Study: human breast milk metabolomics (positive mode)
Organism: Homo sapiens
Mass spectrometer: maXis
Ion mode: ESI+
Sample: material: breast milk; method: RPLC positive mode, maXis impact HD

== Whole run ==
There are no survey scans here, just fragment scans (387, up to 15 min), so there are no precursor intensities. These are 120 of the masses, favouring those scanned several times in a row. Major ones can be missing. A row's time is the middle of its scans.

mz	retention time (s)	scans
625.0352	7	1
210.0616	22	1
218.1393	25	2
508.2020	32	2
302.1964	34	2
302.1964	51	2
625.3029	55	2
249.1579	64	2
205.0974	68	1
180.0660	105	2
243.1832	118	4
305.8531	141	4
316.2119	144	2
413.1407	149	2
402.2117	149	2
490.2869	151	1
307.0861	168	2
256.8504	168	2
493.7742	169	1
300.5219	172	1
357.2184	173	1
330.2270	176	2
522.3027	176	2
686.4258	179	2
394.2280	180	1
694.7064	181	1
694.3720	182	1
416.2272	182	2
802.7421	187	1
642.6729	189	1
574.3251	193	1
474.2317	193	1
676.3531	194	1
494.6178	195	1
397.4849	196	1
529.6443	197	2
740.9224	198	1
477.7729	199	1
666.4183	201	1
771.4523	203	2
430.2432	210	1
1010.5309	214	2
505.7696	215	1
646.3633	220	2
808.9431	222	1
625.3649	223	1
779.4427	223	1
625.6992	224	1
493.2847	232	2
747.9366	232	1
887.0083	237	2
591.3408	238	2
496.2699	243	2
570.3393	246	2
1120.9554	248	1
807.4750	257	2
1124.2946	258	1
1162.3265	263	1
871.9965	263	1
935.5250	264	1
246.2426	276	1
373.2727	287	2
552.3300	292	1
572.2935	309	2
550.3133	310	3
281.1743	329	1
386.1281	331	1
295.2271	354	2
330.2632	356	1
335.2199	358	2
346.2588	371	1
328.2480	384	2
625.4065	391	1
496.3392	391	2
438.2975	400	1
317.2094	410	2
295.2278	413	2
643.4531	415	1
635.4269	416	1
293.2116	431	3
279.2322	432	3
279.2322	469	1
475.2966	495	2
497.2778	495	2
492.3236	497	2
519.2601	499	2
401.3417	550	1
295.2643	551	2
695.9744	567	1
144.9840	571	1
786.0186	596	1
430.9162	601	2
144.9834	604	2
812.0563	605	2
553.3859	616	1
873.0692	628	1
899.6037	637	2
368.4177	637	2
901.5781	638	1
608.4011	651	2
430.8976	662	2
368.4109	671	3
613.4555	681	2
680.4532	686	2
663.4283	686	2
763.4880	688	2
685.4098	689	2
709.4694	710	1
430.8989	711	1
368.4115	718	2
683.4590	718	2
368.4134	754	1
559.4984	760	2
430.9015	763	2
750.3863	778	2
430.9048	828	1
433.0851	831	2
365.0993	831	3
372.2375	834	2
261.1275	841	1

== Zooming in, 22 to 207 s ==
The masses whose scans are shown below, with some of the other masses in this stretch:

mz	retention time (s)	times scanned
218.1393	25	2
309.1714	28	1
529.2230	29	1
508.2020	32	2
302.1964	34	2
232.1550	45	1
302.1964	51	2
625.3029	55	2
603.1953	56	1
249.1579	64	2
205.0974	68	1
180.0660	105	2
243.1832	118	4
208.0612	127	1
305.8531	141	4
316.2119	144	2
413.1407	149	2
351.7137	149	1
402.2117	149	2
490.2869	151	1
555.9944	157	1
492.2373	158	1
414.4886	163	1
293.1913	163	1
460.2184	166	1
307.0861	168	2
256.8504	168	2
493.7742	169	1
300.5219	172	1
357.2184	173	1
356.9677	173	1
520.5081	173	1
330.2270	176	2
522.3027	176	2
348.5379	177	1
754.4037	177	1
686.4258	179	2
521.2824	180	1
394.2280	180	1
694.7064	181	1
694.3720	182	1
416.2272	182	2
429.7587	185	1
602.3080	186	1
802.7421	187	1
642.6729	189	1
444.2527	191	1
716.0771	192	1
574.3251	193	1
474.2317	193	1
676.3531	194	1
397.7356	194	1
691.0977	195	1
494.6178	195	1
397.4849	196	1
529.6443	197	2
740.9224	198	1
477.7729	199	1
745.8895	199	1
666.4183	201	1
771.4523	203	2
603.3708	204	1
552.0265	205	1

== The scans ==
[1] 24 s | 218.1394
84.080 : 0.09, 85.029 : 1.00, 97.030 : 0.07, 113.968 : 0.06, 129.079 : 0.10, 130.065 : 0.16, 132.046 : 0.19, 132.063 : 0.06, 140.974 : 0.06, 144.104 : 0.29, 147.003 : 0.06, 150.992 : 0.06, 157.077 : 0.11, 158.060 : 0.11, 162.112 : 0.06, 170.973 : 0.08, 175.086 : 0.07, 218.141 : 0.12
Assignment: Composition C10H20NO4+; not identified further. (p = 0.96).
Assigned peaks:
  84.080 C5H10N+
  85.029 C4H5O2+
  97.030 C5H5O2+
  130.065 C9H8N+
  162.112 C7H16NO3+
  218.141 C10H20NO4+ (precursor)

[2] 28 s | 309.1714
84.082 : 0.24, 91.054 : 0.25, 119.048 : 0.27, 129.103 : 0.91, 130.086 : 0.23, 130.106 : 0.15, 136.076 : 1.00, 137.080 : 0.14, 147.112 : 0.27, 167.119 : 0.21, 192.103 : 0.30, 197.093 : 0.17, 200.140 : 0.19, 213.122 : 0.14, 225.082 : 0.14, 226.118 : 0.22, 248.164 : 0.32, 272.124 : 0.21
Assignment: Small ions: 84.082 C5H10N+. Possible markers: 84.082 (lysine or pipecolate immonium).

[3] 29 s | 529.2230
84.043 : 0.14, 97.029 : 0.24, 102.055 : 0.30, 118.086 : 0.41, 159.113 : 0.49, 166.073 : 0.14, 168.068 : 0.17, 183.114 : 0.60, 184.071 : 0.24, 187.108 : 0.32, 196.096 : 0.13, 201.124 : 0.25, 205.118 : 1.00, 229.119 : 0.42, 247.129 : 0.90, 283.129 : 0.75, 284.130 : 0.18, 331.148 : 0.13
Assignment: Losses from the precursor: C12H20O10 to 205.118. Small ions: 118.086 C5H12NO2+, 102.055 C4H8NO2+.

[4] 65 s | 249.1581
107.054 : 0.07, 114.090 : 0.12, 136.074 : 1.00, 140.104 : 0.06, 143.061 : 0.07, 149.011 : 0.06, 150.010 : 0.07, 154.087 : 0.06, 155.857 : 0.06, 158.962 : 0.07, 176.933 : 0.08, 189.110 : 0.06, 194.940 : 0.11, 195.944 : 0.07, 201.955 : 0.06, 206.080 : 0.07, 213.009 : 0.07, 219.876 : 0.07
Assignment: Composition C12H22N2NaO2+; not identified further. Another ion of the same compound would help confirm this. (p = 0.95).
Assigned peaks:
  114.090 C6H12NO+
  136.074 C6H11NNaO+
  140.104 C6H15NNaO+
  154.087 C8H12NO2+

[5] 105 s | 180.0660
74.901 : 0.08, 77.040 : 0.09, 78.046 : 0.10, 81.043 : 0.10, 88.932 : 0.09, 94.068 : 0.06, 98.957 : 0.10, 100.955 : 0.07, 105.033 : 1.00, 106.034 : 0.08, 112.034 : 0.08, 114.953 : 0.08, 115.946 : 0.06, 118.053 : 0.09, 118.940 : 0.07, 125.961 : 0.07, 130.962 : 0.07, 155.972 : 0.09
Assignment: Composition C9H10NO3+; not identified further. (p = 0.99).
Assigned peaks:
  77.040 C6H5+
  105.033 C7H5O+

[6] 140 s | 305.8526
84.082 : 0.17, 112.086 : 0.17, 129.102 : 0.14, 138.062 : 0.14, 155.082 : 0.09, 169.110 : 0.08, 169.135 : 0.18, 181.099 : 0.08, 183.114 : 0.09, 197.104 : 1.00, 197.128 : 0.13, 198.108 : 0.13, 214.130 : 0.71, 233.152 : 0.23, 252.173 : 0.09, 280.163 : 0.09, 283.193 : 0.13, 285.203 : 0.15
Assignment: Small ions: 84.082 C5H10N+. Possible markers: 84.082 (lysine or pipecolate immonium).

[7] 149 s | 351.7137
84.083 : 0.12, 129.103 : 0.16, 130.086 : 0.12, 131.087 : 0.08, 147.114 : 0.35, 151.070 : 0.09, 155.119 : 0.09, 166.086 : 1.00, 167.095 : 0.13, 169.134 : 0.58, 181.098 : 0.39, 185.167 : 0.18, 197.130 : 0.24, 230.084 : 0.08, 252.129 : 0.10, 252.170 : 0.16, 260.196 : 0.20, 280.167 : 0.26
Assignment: No confident match or formula.

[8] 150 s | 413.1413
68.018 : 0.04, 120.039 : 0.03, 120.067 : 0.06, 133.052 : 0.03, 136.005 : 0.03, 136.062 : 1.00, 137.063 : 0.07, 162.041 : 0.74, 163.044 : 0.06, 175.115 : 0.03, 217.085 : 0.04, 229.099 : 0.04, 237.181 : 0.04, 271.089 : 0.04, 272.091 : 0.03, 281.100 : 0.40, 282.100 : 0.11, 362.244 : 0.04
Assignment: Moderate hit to N6-Threonylcarbamoyladenosine, CC(O)C(NC(=O)Nc1ncnc2c1ncn2C1OC(CO)C(O)C1O)C(=O)O; C15H20N6O8 as [M+H]+. The formula is firmer than the structure. Class: Purine nucleosides.
Assigned peaks:
  120.067 C4H10NO3+
  136.062 C5H6N5+
  281.100 C10H13N6O4+

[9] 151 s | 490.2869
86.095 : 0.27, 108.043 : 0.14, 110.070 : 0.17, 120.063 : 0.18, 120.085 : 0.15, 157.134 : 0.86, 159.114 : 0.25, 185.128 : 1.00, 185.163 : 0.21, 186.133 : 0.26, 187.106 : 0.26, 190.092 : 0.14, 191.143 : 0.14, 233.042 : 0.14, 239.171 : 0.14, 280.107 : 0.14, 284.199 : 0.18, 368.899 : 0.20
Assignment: Small ions: 86.095 C5H12N+. Possible markers: 86.095 (leucine or isoleucine immonium).

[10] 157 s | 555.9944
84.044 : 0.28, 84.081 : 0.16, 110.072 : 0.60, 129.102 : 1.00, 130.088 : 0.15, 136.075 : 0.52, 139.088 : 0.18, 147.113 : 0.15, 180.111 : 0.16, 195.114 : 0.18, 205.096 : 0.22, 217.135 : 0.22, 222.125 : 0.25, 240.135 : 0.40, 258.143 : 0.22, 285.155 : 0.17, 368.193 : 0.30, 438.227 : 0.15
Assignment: Small ions: 84.081 C5H10N+. Possible markers: 84.081 (lysine or pipecolate immonium).

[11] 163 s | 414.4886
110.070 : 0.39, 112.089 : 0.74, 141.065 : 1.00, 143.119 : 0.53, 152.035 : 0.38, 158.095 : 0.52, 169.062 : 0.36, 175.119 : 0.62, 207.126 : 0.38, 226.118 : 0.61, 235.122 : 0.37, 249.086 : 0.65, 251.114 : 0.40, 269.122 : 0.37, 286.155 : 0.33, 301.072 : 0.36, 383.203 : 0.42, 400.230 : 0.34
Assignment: No confident match or formula.

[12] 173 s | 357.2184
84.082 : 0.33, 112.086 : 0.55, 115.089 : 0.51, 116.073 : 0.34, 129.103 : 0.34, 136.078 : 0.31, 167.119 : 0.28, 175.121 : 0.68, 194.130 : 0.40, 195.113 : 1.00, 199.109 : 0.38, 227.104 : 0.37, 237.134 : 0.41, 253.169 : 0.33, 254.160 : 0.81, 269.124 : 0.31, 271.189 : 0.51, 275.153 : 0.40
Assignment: Small ions: 84.082 C5H10N+. Possible markers: 84.082 (lysine or pipecolate immonium).

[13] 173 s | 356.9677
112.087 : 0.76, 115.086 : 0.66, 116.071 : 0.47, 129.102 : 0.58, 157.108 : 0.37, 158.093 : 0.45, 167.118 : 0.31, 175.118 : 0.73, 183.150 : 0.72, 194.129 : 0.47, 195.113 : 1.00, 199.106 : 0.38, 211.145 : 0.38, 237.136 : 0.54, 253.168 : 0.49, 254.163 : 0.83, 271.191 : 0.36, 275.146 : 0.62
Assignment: Small ions: 116.071 C5H10NO2+, 115.086 C5H11N2O+.

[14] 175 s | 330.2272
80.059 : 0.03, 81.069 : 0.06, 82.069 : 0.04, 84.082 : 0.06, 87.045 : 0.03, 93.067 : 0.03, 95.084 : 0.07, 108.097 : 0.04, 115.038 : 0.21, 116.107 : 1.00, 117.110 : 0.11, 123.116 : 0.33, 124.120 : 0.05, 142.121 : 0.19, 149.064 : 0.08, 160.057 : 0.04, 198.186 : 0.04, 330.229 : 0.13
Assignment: Likely formula C17H31NO5 ([M+H]+, ion C17H32NO5+). (p = 0.91). Likely class: Fatty Acyls.
Candidates for C17H31NO5 [M+H]+, with the chance of each:
  COCCN1C(C)(C)CC(OC(=O)CCCC(=O)O)CC1(C)C (in silico) (9%)
  COCCN1C(C)(C)CC(OC(=O)CCC(=O)OC)CC1(C)C (in silico) (6%)
  something else (85%)
Assigned peaks:
  81.069 C6H9+
  84.082 C5H10N+
  95.084 C7H11+
  115.038 C5H7O3+
  116.107 C6H14NO+
  123.116 C9H15+
  198.186 C12H24NO+
  330.229 C17H32NO5+ (precursor)

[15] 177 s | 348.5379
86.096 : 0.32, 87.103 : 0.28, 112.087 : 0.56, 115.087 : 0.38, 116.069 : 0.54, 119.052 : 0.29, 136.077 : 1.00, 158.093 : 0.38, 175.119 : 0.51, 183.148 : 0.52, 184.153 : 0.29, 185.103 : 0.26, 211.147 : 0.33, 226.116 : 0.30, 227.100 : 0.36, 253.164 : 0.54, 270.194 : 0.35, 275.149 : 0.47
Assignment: Small ions: 115.087 C5H11N2O+, 86.096 C5H12N+. Possible markers: 86.096 (leucine or isoleucine immonium).

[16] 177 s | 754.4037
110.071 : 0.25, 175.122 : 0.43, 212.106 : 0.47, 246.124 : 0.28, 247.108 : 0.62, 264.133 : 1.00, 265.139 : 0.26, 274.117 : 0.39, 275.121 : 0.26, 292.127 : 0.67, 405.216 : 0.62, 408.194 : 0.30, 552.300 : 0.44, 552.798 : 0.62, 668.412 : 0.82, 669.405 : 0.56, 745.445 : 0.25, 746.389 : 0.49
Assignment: Unassigned.

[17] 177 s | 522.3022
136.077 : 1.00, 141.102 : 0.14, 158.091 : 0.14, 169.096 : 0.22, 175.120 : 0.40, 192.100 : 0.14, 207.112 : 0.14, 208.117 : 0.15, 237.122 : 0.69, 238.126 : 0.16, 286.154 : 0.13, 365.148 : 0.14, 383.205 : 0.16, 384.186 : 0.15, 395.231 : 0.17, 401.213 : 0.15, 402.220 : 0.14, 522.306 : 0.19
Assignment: No confident match or formula.

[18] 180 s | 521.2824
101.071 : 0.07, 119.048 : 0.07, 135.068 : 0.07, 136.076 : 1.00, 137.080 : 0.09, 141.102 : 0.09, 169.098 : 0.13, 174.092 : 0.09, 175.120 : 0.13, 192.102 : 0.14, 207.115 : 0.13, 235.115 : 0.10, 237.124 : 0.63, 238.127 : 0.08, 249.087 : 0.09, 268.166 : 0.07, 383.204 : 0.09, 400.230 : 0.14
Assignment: Small ions: 101.071 C4H9N2O+.

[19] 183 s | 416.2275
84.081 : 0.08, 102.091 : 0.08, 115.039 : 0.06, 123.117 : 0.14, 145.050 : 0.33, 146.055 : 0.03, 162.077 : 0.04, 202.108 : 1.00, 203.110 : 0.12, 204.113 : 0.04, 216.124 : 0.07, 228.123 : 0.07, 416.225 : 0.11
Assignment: Likely formula C20H33NO8 ([M+H]+, ion C20H34NO8+). (p = 0.92).
Candidates for C20H33NO8 [M+H]+, with the chance of each:
  COC(=O)CCC(=O)OC1CC(C)(C)N(CCOC(=O)CCC(=O)O)C(C)(C)C1 (in silico) (21%)
  something else (79%)
Assigned peaks:
  84.081 C5H10N+
  102.091 C5H12NO+
  115.039 C5H7O3+
  123.117 C9H15+
  145.050 C6H9O4+
  202.108 C9H16NO4+
  216.124 C10H18NO4+
  228.123 C11H18NO4+
  416.225 C20H34NO8+ (precursor)

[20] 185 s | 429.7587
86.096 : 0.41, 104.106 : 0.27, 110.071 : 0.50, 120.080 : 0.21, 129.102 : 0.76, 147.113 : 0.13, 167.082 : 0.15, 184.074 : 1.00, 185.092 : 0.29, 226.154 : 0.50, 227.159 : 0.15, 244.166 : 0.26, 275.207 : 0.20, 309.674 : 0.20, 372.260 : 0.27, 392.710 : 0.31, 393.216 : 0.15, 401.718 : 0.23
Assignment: Small ions: 104.106 C5H14NO+, 86.096 C5H12N+. Possible markers: 104.106 (choline).

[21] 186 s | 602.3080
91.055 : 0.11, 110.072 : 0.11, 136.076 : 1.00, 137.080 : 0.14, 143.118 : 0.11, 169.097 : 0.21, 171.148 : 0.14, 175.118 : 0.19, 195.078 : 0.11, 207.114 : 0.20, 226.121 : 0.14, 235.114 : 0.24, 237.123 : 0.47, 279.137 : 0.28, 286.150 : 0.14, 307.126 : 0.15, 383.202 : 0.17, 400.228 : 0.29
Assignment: No annotation.

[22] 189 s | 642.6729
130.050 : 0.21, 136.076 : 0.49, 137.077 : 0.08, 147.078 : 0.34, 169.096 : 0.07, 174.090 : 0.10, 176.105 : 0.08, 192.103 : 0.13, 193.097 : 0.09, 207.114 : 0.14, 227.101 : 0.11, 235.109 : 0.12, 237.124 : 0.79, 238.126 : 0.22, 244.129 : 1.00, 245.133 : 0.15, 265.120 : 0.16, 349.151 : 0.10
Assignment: No confident match or formula.

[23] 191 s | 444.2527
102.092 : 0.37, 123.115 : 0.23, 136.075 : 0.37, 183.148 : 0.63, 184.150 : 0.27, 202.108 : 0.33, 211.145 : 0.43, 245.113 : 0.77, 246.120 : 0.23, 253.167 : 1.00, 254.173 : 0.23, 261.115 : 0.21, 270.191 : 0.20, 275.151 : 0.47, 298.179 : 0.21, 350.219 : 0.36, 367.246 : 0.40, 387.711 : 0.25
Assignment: No confident match or formula.

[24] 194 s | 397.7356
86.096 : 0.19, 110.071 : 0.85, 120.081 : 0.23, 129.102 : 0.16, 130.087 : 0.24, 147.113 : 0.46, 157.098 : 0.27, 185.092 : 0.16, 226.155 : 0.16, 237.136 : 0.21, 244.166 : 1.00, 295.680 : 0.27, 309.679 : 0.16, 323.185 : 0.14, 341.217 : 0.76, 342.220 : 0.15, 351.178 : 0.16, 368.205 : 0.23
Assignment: Small ions: 120.081 C8H10N+, 86.096 C5H12N+. Possible markers: 120.081 (phenylalanine immonium), 86.096 (leucine or isoleucine immonium).

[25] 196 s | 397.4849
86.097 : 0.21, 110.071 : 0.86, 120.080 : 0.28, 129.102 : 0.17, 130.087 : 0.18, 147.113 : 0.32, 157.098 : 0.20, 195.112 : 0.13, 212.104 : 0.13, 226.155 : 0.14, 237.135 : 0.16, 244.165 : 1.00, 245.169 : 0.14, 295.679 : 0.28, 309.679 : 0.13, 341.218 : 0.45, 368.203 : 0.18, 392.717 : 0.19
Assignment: Small ions: 86.097 C5H12N+. Possible markers: 86.097 (leucine or isoleucine immonium).

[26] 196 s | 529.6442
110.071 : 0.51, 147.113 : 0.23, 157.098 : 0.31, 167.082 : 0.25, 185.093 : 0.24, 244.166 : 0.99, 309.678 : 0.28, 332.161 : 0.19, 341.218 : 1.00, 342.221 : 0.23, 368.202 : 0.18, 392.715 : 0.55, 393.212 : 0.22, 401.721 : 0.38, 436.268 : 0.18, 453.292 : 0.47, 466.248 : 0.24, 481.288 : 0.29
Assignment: Unknown.

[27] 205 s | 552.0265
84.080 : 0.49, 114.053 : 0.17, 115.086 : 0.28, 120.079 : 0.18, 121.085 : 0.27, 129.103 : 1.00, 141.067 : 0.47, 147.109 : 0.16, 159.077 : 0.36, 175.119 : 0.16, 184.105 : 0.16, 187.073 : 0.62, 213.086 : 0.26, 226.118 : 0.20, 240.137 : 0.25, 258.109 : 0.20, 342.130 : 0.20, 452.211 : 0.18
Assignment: Small ions: 121.085 C5H13O3+, 115.086 C5H11N2O+, 84.080 C5H10N+. Possible markers: 84.080 (lysine or pipecolate immonium).

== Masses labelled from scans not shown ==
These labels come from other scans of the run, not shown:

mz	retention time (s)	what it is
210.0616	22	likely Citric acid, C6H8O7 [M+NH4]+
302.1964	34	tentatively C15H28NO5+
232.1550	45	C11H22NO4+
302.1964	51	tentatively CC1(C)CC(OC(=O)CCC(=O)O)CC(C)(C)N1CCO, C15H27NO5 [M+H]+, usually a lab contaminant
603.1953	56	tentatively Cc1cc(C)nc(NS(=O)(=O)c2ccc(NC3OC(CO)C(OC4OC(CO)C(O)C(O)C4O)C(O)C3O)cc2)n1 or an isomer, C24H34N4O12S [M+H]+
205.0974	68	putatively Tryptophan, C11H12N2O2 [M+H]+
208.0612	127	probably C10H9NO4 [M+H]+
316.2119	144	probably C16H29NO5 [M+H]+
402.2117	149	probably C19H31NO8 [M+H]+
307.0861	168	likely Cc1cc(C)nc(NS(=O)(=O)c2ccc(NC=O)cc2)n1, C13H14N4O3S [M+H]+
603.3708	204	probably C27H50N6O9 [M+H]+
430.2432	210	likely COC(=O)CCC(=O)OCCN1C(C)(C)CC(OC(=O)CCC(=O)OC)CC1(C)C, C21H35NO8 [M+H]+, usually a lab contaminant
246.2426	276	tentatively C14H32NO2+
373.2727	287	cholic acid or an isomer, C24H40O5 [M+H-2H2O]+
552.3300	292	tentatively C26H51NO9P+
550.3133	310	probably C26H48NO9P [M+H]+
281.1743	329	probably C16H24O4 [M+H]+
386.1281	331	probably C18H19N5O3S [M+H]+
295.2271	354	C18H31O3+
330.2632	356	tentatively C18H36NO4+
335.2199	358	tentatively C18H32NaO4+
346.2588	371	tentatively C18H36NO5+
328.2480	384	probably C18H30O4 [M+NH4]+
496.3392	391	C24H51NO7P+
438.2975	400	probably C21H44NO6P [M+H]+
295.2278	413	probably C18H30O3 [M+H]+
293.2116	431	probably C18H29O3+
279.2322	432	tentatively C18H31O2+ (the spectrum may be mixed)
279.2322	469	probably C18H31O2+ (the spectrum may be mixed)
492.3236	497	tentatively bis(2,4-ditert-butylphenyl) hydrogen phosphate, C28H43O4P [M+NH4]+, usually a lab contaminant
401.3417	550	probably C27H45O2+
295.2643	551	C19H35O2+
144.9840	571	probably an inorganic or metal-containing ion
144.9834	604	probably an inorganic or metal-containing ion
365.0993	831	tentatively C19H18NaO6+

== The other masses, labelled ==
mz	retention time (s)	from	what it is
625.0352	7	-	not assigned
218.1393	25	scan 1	C10H20NO4+
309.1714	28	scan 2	not assigned
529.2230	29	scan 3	not assigned
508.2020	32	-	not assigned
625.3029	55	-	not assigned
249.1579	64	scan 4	probably C12H22N2NaO2+
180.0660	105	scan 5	C9H10NO3+
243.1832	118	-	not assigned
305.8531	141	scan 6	not assigned
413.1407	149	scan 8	tentatively N6-Threonylcarbamoyladenosine or an isomer, C15H20N6O8 [M+H]+
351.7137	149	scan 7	not assigned
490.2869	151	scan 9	not assigned
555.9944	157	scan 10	not assigned
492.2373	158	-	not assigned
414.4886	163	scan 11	not assigned
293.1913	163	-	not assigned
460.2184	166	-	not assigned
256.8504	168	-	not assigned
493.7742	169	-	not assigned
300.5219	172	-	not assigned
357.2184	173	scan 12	not assigned
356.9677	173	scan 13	not assigned
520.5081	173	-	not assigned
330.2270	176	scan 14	probably C17H31NO5 [M+H]+
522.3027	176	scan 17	not assigned
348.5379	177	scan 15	not assigned
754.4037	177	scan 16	not assigned
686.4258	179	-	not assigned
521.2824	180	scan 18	not assigned
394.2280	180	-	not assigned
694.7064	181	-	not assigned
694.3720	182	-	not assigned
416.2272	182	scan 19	probably C20H33NO8 [M+H]+
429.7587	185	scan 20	not assigned
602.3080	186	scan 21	not assigned
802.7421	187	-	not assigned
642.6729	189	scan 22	not assigned
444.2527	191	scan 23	not assigned
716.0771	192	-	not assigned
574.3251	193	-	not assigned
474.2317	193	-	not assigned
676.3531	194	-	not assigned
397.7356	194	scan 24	not assigned
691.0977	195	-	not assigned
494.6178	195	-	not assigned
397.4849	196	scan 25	not assigned
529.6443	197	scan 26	not assigned
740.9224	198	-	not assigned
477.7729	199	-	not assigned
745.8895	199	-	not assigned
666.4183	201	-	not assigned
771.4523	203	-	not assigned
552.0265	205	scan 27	not assigned
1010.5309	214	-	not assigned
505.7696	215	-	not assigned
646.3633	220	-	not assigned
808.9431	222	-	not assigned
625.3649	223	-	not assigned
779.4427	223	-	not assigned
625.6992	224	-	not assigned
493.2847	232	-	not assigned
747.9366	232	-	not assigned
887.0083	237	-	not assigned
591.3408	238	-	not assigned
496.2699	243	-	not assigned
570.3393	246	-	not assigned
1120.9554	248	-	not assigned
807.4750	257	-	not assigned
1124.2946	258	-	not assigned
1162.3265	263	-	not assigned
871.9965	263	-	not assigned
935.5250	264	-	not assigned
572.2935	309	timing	probably [M+Na]+ of the molecule that gives 550.3133 (C26H48NO9P)
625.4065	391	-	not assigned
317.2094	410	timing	probably [M+Na]+ of the molecule that gives 295.2278 (C18H30O3)
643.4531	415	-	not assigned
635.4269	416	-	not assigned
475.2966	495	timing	probably [M+H]+ of the molecule that gives 492.3236 (C28H43O4P), usually a lab contaminant
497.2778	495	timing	probably [M+Na]+ of the molecule that gives 492.3236 (C28H43O4P), usually a lab contaminant
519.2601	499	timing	probably [M+2Na-H]+ of the molecule that gives 492.3236 (C28H43O4P), usually a lab contaminant
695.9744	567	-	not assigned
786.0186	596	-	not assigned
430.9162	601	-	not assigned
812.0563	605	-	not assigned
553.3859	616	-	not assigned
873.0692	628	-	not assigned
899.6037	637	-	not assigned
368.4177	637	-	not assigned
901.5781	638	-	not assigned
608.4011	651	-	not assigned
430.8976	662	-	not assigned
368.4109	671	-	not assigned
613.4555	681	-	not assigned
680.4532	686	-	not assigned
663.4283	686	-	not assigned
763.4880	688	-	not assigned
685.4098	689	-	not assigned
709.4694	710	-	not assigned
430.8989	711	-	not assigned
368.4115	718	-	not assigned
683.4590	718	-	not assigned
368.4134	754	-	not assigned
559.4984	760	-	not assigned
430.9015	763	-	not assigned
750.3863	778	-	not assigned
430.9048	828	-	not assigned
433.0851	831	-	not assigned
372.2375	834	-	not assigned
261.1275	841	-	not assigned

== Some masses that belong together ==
- At 310 s, 2 masses probably come from one molecule, C26H48NO9P: 550.3133 [M+H]+ and 572.2935 [M+Na]+.
- At 413 s, 2 masses probably come from one molecule, C18H30O3: 295.2278 [M+H]+ and 317.2094 [M+Na]+.
- At 497 s, 4 masses probably come from one molecule, tentatively bis(2,4-ditert-butylphenyl) hydrogen phosphate (C28H43O4P), usually a lab contaminant: 492.3236 [M+NH4]+, 475.2966 [M+H]+, 497.2778 [M+Na]+ and 519.2601 [M+2Na-H]+.